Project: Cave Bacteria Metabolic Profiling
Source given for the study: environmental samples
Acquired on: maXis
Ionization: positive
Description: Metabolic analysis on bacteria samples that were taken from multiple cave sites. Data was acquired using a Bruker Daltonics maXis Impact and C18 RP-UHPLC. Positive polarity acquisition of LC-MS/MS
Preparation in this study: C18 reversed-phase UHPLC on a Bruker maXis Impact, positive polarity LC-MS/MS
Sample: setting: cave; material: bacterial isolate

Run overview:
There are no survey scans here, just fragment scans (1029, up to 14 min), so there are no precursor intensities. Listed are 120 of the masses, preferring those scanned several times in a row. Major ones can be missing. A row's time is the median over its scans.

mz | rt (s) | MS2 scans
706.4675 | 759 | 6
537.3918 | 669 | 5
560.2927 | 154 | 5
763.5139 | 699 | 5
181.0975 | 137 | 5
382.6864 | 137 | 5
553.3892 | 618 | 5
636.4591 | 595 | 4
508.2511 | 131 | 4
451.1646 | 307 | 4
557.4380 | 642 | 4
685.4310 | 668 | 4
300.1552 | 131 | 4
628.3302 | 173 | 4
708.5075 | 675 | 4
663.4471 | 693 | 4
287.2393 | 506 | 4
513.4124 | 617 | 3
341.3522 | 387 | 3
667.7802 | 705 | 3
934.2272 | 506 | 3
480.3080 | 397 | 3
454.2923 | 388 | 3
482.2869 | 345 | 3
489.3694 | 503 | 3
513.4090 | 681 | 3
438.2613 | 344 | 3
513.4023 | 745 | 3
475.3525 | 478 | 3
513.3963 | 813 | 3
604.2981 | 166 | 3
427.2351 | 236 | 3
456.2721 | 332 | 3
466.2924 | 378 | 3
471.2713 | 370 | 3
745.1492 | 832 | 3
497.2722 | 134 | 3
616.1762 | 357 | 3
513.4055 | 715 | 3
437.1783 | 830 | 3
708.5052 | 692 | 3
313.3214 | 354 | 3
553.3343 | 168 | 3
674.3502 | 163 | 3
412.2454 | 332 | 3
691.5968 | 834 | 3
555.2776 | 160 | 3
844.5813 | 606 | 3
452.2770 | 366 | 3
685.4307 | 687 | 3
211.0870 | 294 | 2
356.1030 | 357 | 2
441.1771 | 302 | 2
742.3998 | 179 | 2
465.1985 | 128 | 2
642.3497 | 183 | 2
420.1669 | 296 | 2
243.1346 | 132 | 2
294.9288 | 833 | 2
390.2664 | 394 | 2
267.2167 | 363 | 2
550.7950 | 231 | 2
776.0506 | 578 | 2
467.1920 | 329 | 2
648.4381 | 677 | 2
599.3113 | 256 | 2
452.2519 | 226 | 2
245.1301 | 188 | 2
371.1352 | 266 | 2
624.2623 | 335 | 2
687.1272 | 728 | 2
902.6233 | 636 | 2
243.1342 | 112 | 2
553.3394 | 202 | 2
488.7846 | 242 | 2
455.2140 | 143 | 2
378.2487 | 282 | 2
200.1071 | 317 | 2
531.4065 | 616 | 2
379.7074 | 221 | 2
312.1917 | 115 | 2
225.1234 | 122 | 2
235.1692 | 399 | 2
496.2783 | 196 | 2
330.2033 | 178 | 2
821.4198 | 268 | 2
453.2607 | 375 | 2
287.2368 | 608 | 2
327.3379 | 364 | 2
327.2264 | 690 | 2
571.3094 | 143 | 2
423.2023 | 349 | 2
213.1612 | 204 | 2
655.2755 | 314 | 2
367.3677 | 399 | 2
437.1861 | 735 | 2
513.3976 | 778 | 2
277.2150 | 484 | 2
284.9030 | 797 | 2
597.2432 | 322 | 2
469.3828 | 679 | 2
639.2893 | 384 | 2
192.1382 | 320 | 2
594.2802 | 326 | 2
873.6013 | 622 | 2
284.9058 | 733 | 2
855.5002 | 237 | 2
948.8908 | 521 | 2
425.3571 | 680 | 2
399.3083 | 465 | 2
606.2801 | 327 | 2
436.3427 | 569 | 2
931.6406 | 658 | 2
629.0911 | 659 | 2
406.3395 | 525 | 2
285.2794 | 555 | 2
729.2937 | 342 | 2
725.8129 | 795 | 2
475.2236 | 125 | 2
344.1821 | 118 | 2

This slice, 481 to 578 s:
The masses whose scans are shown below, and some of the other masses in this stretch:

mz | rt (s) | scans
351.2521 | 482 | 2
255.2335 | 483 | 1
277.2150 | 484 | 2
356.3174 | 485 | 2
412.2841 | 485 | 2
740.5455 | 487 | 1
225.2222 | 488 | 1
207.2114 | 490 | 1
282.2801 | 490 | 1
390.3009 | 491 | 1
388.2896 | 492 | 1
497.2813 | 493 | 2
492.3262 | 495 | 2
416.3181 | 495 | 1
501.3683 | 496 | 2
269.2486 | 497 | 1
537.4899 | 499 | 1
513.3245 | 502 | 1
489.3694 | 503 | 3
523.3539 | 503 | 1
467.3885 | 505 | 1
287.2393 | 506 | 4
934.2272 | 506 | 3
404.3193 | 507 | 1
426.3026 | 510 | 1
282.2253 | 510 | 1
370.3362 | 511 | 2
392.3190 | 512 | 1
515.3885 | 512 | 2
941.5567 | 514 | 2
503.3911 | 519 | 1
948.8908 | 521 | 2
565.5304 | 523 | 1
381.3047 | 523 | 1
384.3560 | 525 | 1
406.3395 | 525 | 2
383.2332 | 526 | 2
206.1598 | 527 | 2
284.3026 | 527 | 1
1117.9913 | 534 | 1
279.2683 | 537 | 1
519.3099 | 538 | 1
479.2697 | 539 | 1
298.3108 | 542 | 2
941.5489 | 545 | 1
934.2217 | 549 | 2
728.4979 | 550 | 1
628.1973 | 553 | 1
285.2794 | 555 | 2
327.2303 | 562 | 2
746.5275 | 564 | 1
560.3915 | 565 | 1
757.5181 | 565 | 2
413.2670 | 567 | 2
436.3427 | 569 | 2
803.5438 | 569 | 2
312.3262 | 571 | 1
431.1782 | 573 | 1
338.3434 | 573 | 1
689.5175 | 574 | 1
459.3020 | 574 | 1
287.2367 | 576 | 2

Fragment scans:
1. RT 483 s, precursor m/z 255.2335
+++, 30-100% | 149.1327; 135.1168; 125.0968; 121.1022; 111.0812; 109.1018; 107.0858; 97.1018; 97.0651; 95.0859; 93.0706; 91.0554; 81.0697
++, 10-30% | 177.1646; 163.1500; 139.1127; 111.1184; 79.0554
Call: The ion is C16H31O2+.
Peaks:
- 79.0554 C6H7+
- 81.0697 C6H9+ (loss of C10H22O2)
- 91.0554 C7H7+
- 93.0706 C7H9+
- 95.0859 C7H11+ (loss of C9H20O2)
- 97.0651 C6H9O+ (loss of C10H22O)
- 97.1018 C7H13+ (loss of C9H18O2)
- 107.0858 C8H11+
- 109.1018 C8H13+ (loss of C8H18O2)
- 111.0812 C7H11O+ (loss of C9H20O)
- 111.1184 C8H15+ (loss of C8H16O2)
- 121.1022 C9H13+
- 125.0968 C8H13O+ (loss of C8H18O)
- 135.1168 C10H15+
- 139.1127 C9H15O+ (loss of C7H16O)
- 177.1646 C13H21+

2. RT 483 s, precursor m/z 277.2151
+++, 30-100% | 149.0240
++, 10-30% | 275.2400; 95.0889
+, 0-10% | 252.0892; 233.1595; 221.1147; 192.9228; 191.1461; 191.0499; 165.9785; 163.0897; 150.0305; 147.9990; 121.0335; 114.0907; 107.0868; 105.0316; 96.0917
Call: The ion is C16H30NaO2+. This ion alone may not settle the call. Some main peaks are unassigned, so the spectrum may be mixed.

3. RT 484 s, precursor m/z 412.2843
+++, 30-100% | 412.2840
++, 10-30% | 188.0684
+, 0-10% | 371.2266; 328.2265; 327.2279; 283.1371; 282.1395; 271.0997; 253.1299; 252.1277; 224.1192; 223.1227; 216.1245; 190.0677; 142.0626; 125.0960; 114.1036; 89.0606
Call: [M+Na]+ of C24H39NO3; a weak lead is Phe-C15:0, CCCCCCCCCCCCCCC(=O)NC(Cc1ccccc1)C(=O)O or something close to it. This ion alone may not settle the call.
Peaks:
- 125.0960 C8H13O+
- 142.0626 C8H9NNa+
- 188.0684 C9H11NNaO2+
- 327.2279 C20H32NaO2+ (loss of C4H7NO)
- 412.2840 C24H39NNaO3+ precursor

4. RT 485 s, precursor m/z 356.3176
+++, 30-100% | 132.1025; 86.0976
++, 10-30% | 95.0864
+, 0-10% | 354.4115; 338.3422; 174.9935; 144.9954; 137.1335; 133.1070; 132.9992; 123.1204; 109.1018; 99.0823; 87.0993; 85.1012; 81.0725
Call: Likely formula C21H41NO3 ([M+H]+, ion C21H42NO3+). Likely class: Carboxylic acids and derivatives. A better scan would help confirm this.
Chance of each structure for C21H41NO3 [M+H]+:
- 3-methyl-2-(pentadecanoylamino)pentanoic acid, CCCCCCCCCCCCCCC(=O)NC(C(=O)O)C(C)CC, p=0.12
- other, p=0.88
Peaks:
- 85.1012 C6H13+
- 86.0976 C5H12N+
- 95.0864 C7H11+
- 99.0823 C6H11O+
- 109.1018 C8H13+
- 132.1025 C6H14NO2+
- 137.1335 C10H17+

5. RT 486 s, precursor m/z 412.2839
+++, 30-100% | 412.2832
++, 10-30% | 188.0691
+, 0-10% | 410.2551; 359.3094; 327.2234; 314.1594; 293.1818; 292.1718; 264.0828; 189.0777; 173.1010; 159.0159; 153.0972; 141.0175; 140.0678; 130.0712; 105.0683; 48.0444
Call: [M+Na]+ of C24H39NO3; a weak lead is Phe-C15:0, CCCCCCCCCCCCCCC(=O)NC(Cc1ccccc1)C(=O)O or something close to it. Likely class: Carboxylic acids and derivatives. This ion alone may not settle the call.
Peaks:
- 48.0444 CH6NO+
- 140.0678 C5H11NNaO2+
- 412.2832 C24H39NNaO3+ precursor

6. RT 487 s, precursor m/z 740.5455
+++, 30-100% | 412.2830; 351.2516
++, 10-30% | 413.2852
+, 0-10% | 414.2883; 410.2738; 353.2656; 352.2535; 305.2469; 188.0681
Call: Tentative composition C38H79NO10P+. This ion alone may not settle the call.
Peaks:
- 188.0681 C4H15NO5P+
- 305.2469 C20H33O2+
- 351.2516 C21H35O4+
- 353.2656 C21H37O4+
- 412.2830 C19H43NO6P+

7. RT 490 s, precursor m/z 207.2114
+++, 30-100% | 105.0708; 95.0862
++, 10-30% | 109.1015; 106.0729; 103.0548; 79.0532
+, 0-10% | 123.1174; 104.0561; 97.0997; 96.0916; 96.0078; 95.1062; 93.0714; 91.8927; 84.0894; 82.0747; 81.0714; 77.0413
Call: Tentative composition C15H27+. This ion alone may not settle the call.

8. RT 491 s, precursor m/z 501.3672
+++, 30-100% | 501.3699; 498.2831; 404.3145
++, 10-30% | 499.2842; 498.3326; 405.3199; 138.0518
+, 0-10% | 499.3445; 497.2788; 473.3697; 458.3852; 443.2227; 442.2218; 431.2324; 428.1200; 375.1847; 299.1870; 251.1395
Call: No formula scored well. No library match.

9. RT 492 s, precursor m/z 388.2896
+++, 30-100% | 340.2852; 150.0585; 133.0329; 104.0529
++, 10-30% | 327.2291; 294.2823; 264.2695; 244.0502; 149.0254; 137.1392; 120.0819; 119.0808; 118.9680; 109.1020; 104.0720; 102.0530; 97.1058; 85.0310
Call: Likely Met-C16:0, CCCCCCCCCCCCCCCC(=O)NC(CCSC)C(=O)O or a close isomer (C21H41NO3S, [M+H]+).
Chance of each structure for C21H41NO3S [M+H]+:
- Met-C16:0, CCCCCCCCCCCCCCCC(=O)NC(CCSC)C(=O)O, p=0.43
- other, p=0.57
Peaks:
- 104.0529 C4H10NS+
- 104.0720 C4H10NO2+
- 109.1020 C8H13+
- 120.0819 C8H10N+
- 133.0329 C5H9O2S+
- 149.0254 C5H9O3S+
- 150.0585 C5H12NO2S+
- 264.2695 C18H34N+ (loss of C3H8O3S)
- 294.2823 C19H36NO+ (loss of C2H6O2S)
- 340.2852 C20H38NO3+ (loss of CH4S)

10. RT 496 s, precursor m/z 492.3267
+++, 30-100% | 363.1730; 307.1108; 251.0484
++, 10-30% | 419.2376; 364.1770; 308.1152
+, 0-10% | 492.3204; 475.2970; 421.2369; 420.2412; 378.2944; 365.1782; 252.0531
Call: [M+NH4]+ of C28H43O4P; best candidate, uncertain: bis(2,4-ditert-butylphenyl) hydrogen phosphate, CC(C)(C)c1ccc(OP(=O)(O)Oc2ccc(C(C)(C)C)cc2C(C)(C)C)c(C(C)(C)C)c1.
Chance of each structure for C28H43O4P [M+NH4]+:
- bis(2,4-ditert-butylphenyl) hydrogen phosphate, CC(C)(C)c1ccc(OP(=O)(O)Oc2ccc(C(C)(C)C)cc2C(C)(C)C)c(C(C)(C)C)c1, p=0.61
- bis(2,6-ditert-butylphenyl) hydrogen phosphate, CC(C)(C)c1cccc(C(C)(C)C)c1OP(=O)(O)Oc1c(C(C)(C)C)cccc1C(C)(C)C, p=0.04
- bis(3,5-ditert-butylphenyl) hydrogen phosphate, CC(C)(C)c1cc(OP(=O)(O)Oc2cc(C(C)(C)C)cc(C(C)(C)C)c2)cc(C(C)(C)C)c1, p=0.03
- other, p=0.32
Peaks:
- 307.1108 C16H20O4P+ (loss of C12H27N)
- 363.1730 C20H28O4P+ (loss of C8H19N)
- 419.2376 C24H36O4P+ (loss of C4H11N)
- 475.2970 C28H44O4P+ (loss of NH3)
- 492.3204 C28H47NO4P+ precursor

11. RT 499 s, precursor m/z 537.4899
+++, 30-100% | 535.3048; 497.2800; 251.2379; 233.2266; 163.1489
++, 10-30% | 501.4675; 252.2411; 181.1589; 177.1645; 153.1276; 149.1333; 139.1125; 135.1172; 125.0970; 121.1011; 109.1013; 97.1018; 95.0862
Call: The ion is C34H65O4+.
Peaks:
- 95.0862 C7H11+
- 97.1018 C7H13+
- 109.1013 C8H13+
- 121.1011 C9H13+
- 125.0970 C8H13O+
- 135.1172 C10H15+
- 139.1125 C9H15O+
- 149.1333 C11H17+
- 153.1276 C10H17O+
- 163.1489 C12H19+
- 177.1645 C13H21+
- 181.1589 C12H21O+
- 233.2266 C17H29+
- 251.2379 C17H31O+
- 501.4675 C34H61O2+ (loss of 2 H2O)

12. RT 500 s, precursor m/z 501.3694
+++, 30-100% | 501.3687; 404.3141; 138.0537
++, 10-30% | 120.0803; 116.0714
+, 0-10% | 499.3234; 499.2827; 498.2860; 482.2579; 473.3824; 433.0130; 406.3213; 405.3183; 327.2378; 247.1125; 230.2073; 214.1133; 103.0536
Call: Fragments with one fitting formula: 116.0714 C5H10NO2+. Candidate ion formulas, none certain: C30H49N2O4+, score 0.20. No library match.

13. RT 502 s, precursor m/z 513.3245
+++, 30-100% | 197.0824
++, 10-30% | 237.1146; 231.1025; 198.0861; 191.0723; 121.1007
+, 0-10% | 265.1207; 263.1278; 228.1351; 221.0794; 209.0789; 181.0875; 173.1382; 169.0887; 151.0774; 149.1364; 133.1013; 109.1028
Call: Fragments with one fitting formula: 109.1028 C8H13+. No formula scored well. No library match.

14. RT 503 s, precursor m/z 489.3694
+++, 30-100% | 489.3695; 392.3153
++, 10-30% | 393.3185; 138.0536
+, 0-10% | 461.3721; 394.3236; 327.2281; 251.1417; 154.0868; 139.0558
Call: Candidate ion formulas, none certain: C29H49N2O4+, score 0.24. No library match.

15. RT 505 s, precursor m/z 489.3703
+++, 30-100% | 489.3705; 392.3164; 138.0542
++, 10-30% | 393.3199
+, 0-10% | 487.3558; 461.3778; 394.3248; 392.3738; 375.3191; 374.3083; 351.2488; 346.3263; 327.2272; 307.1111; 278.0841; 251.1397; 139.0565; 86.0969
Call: Candidate ion formulas, none certain: C26H53N2O4S+, score 0.12. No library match.

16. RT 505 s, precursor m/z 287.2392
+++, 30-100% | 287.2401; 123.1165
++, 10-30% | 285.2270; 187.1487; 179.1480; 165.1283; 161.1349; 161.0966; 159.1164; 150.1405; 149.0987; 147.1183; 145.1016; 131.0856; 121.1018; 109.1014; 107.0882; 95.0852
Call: Tentative composition C20H31O+.
Peaks:
- 95.0852 C7H11+ (loss of C13H20O)
- 109.1014 C8H13+ (loss of C12H18O)
- 121.1018 C9H13+ (loss of C11H18O)
- 123.1165 C9H15+ (loss of C11H16O)
- 131.0856 C10H11+ (loss of C10H20O)
- 145.1016 C11H13+ (loss of C9H18O)
- 147.1183 C11H15+ (loss of C9H16O)
- 159.1164 C12H15+ (loss of C8H16O)
- 161.0966 C11H13O+ (loss of C9H18)
- 165.1283 C11H17O+ (loss of C9H14)
- 187.1487 C14H19+ (loss of C6H12O)
- 287.2401 C20H31O+ precursor

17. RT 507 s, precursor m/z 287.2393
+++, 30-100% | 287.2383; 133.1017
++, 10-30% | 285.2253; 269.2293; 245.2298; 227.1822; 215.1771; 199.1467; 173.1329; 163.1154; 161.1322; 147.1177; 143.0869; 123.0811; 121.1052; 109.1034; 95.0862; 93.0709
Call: The ion is C20H31O+.
Peaks:
- 93.0709 C7H9+ (loss of C13H22O)
- 95.0862 C7H11+ (loss of C13H20O)
- 123.0811 C8H11O+ (loss of C12H20)
- 133.1017 C10H13+ (loss of C10H18O)
- 143.0869 C11H11+ (loss of C9H20O)
- 147.1177 C11H15+ (loss of C9H16O)
- 161.1322 C12H17+ (loss of C8H14O)
- 173.1329 C13H17+ (loss of C7H14O)
- 199.1467 C15H19+ (loss of C5H12O)
- 215.1771 C16H23+ (loss of C4H8O)
- 227.1822 C17H23+ (loss of C3H8O)
- 269.2293 C20H29+ (loss of H2O)
- 287.2383 C20H31O+ precursor

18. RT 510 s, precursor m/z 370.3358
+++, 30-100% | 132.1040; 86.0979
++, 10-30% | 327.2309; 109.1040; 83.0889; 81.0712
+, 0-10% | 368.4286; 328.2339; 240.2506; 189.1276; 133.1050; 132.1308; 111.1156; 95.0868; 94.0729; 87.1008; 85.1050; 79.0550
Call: The ion is C22H44NO3+. A better scan would help confirm this. Some main peaks are unassigned, so the spectrum may be mixed.

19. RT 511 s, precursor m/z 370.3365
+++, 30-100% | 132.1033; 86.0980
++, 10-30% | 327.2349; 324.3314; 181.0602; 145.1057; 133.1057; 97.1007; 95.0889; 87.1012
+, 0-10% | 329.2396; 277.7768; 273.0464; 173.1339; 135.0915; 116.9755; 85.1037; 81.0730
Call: Losses from the precursor: CH2O2 to 324.3314. Fragments with one fitting formula: 97.1007 C7H13+, 86.0980 C5H12N+. Often a marker: 86.0980 (leucine or isoleucine immonium); isomers are possible. No formula scored well. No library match.

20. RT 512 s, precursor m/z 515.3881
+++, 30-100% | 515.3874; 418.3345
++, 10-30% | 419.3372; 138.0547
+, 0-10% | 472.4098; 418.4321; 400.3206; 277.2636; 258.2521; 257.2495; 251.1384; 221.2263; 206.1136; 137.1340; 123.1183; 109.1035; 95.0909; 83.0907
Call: Fragments with one fitting formula: 137.1340 C10H17+, 123.1183 C9H15+. Candidate ion formulas, none certain: C28H55N2O4S+, score 0.18. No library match.

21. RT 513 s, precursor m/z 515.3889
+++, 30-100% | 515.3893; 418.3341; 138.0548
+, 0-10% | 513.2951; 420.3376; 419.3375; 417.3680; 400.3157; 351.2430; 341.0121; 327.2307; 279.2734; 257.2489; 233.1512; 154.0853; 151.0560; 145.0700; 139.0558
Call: Candidate ion formulas, none certain: C28H55N2O4S+, score 0.16. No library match.

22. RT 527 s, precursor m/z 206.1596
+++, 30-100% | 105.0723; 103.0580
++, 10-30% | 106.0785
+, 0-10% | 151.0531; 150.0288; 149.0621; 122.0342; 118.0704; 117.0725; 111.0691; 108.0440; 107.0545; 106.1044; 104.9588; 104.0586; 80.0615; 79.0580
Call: Candidate ion formulas, none certain: C10H24NOS+, score 0.16. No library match.

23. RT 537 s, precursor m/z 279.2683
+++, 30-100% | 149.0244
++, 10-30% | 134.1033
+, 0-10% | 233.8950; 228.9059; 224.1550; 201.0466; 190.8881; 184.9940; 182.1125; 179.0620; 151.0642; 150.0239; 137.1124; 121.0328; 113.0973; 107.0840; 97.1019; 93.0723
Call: Fragments with one fitting formula: 97.1019 C7H13+. No formula scored well. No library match.

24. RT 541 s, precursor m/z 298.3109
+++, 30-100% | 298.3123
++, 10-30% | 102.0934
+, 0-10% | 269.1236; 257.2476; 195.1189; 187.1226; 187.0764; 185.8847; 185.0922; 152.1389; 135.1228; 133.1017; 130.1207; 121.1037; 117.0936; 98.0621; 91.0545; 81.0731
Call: Tentative composition C19H40NO+. A better scan would help confirm this.

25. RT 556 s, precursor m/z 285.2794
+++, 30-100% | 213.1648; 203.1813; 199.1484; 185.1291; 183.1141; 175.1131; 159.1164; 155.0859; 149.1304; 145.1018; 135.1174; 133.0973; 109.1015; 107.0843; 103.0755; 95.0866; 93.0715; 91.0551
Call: Tentative composition C18H37O2+. Some main peaks are unassigned, so the spectrum may be mixed.

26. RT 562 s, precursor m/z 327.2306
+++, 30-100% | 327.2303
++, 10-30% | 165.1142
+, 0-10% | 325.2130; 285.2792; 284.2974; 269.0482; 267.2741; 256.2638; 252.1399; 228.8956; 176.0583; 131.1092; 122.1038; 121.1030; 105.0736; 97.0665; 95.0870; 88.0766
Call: Tentative composition C20H32NaO2+. This ion alone may not settle the call.

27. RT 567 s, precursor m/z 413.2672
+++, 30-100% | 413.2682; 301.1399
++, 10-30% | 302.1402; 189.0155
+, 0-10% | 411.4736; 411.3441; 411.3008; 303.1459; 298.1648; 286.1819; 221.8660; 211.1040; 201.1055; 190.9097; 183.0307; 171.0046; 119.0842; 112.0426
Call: [M+Na]+ of C24H38O4; a weak lead is Dioctyl Phthalate, CCCCCCCCOC(=O)c1ccccc1C(=O)OCCCCCCCC or something close to it. Likely class: Benzene and substituted derivatives.
Peaks:
- 189.0155 C8H6NaO4+
- 301.1399 C16H22NaO4+ (loss of C8H16)
- 413.2682 C24H38NaO4+ precursor

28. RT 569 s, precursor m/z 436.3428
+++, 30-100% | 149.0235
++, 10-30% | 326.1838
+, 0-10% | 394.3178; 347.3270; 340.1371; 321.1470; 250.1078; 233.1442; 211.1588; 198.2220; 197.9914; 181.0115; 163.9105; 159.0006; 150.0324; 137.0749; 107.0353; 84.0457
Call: Tentative composition C26H46NO4+.
Chance of each structure for C26H42O4 [M+NH4]+:
- Dinonyl phthalate, CCCCCCCCCOC(=O)c1ccccc1C(=O)OCCCCCCCCC, p=0.14
- Octyl decyl phthalate, CCCCCCCCCCOC(=O)c1ccccc1C(=O)OCCCCCCCC, p=0.07
- bis(2-ethylheptyl) benzene-1,2-dicarboxylate, CCCCCC(CC)COC(=O)c1ccccc1C(=O)OCC(CC)CCCCC, p=0.06
- other, p=0.73
Peaks:
- 107.0353 C3H7O4+
- 149.0235 C8H5O3+
- 198.2220 C13H28N+
- 347.3270 C24H43O+ (loss of C2H3NO3)

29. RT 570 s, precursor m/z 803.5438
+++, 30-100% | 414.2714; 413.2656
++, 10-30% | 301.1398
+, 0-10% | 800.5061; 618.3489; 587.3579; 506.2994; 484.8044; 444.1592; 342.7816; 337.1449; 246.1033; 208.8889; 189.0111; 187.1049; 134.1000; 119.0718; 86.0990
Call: Comes out with scan 27, and together they fit one molecule, C24H38O4, as [M+Na]+ there and [2M+Na]+ here. That would make the ion C48H76NaO8+.
Peaks:
- 119.0718 C5H11O3+
- 301.1398 C16H22NaO4+

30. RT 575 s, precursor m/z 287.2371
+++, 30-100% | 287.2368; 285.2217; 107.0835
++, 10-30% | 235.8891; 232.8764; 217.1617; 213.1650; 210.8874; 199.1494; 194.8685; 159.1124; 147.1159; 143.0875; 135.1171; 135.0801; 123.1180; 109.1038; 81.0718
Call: The ion is C20H31O+.

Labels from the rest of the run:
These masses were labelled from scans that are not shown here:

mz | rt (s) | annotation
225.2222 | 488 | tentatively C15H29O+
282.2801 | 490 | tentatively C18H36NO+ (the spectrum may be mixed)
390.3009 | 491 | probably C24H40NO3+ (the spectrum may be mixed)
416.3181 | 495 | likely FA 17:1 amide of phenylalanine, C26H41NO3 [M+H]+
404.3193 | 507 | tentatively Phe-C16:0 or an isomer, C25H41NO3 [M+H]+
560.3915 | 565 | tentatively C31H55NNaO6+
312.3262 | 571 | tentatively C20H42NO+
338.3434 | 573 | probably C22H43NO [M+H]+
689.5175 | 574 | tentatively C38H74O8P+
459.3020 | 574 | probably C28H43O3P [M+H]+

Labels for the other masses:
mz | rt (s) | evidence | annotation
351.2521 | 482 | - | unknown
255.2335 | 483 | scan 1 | C16H31O2+
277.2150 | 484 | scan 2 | probably C16H30NaO2+ (the spectrum may be mixed)
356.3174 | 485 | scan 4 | probably C21H41NO3 [M+H]+
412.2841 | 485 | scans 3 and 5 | tentatively Phe-C15:0 or an isomer, C24H39NO3 [M+Na]+
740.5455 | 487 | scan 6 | tentatively C38H79NO10P+
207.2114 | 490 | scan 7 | tentatively C15H27+
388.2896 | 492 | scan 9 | likely Met-C16:0 or an isomer, C21H41NO3S [M+H]+
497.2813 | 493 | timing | probably [M+Na]+ of the molecule that gives 492.3262 (C28H43O4P), usually a lab contaminant
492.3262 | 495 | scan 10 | tentatively bis(2,4-ditert-butylphenyl) hydrogen phosphate, C28H43O4P [M+NH4]+, usually a lab contaminant
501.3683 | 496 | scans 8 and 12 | unknown
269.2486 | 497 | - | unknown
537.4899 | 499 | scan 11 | C34H65O4+
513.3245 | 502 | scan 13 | unknown
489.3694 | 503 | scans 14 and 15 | unknown
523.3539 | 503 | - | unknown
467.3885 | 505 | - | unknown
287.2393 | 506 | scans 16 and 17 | tentatively C20H31O+
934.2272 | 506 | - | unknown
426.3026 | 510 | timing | probably [M+Na]+ of the molecule that gives 404.3193 (tentatively Phe-C16:0 or an isomer)
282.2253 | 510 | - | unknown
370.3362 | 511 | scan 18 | probably C22H44NO3+ (the spectrum may be mixed)
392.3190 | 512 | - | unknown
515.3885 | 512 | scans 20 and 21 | unknown
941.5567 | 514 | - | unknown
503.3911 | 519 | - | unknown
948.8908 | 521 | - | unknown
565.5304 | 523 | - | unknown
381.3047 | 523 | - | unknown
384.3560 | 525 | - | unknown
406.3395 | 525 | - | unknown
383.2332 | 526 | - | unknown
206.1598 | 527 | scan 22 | unknown
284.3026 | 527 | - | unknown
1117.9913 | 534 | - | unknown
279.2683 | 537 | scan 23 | unknown
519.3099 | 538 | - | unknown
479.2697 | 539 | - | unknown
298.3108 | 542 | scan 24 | tentatively C19H40NO+
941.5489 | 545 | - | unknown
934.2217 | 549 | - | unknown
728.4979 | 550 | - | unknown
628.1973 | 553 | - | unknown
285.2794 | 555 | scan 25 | tentatively C18H37O2+ (the spectrum may be mixed)
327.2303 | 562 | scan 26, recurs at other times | tentatively C20H32NaO2+ (perhaps background, or a peak's tail)
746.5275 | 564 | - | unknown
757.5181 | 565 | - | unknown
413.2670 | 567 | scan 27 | tentatively Dioctyl Phthalate or an isomer, C24H38O4 [M+Na]+, usually a lab contaminant
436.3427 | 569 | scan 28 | tentatively C26H46NO4+
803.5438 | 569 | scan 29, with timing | probably [2M+Na]+ of the molecule that gives 413.2670 (tentatively Dioctyl Phthalate or an isomer), usually a lab contaminant
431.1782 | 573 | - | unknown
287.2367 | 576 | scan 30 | probably C20H31O+

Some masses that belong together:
- At 495 s, 2 masses probably come from one molecule, tentatively bis(2,4-ditert-butylphenyl) hydrogen phosphate (C28H43O4P), usually a lab contaminant: 492.3262 [M+NH4]+ and 497.2813 [M+Na]+.
- At 507 s, 2 masses probably come from one molecule, tentatively Phe-C16:0 or an isomer (C25H41NO3): 404.3193 [M+H]+ and 426.3026 [M+Na]+.
- At 567 s, 2 masses probably come from one molecule, tentatively Dioctyl Phthalate or an isomer (C24H38O4), usually a lab contaminant: 413.2670 [M+Na]+ and 803.5438 [2M+Na]+.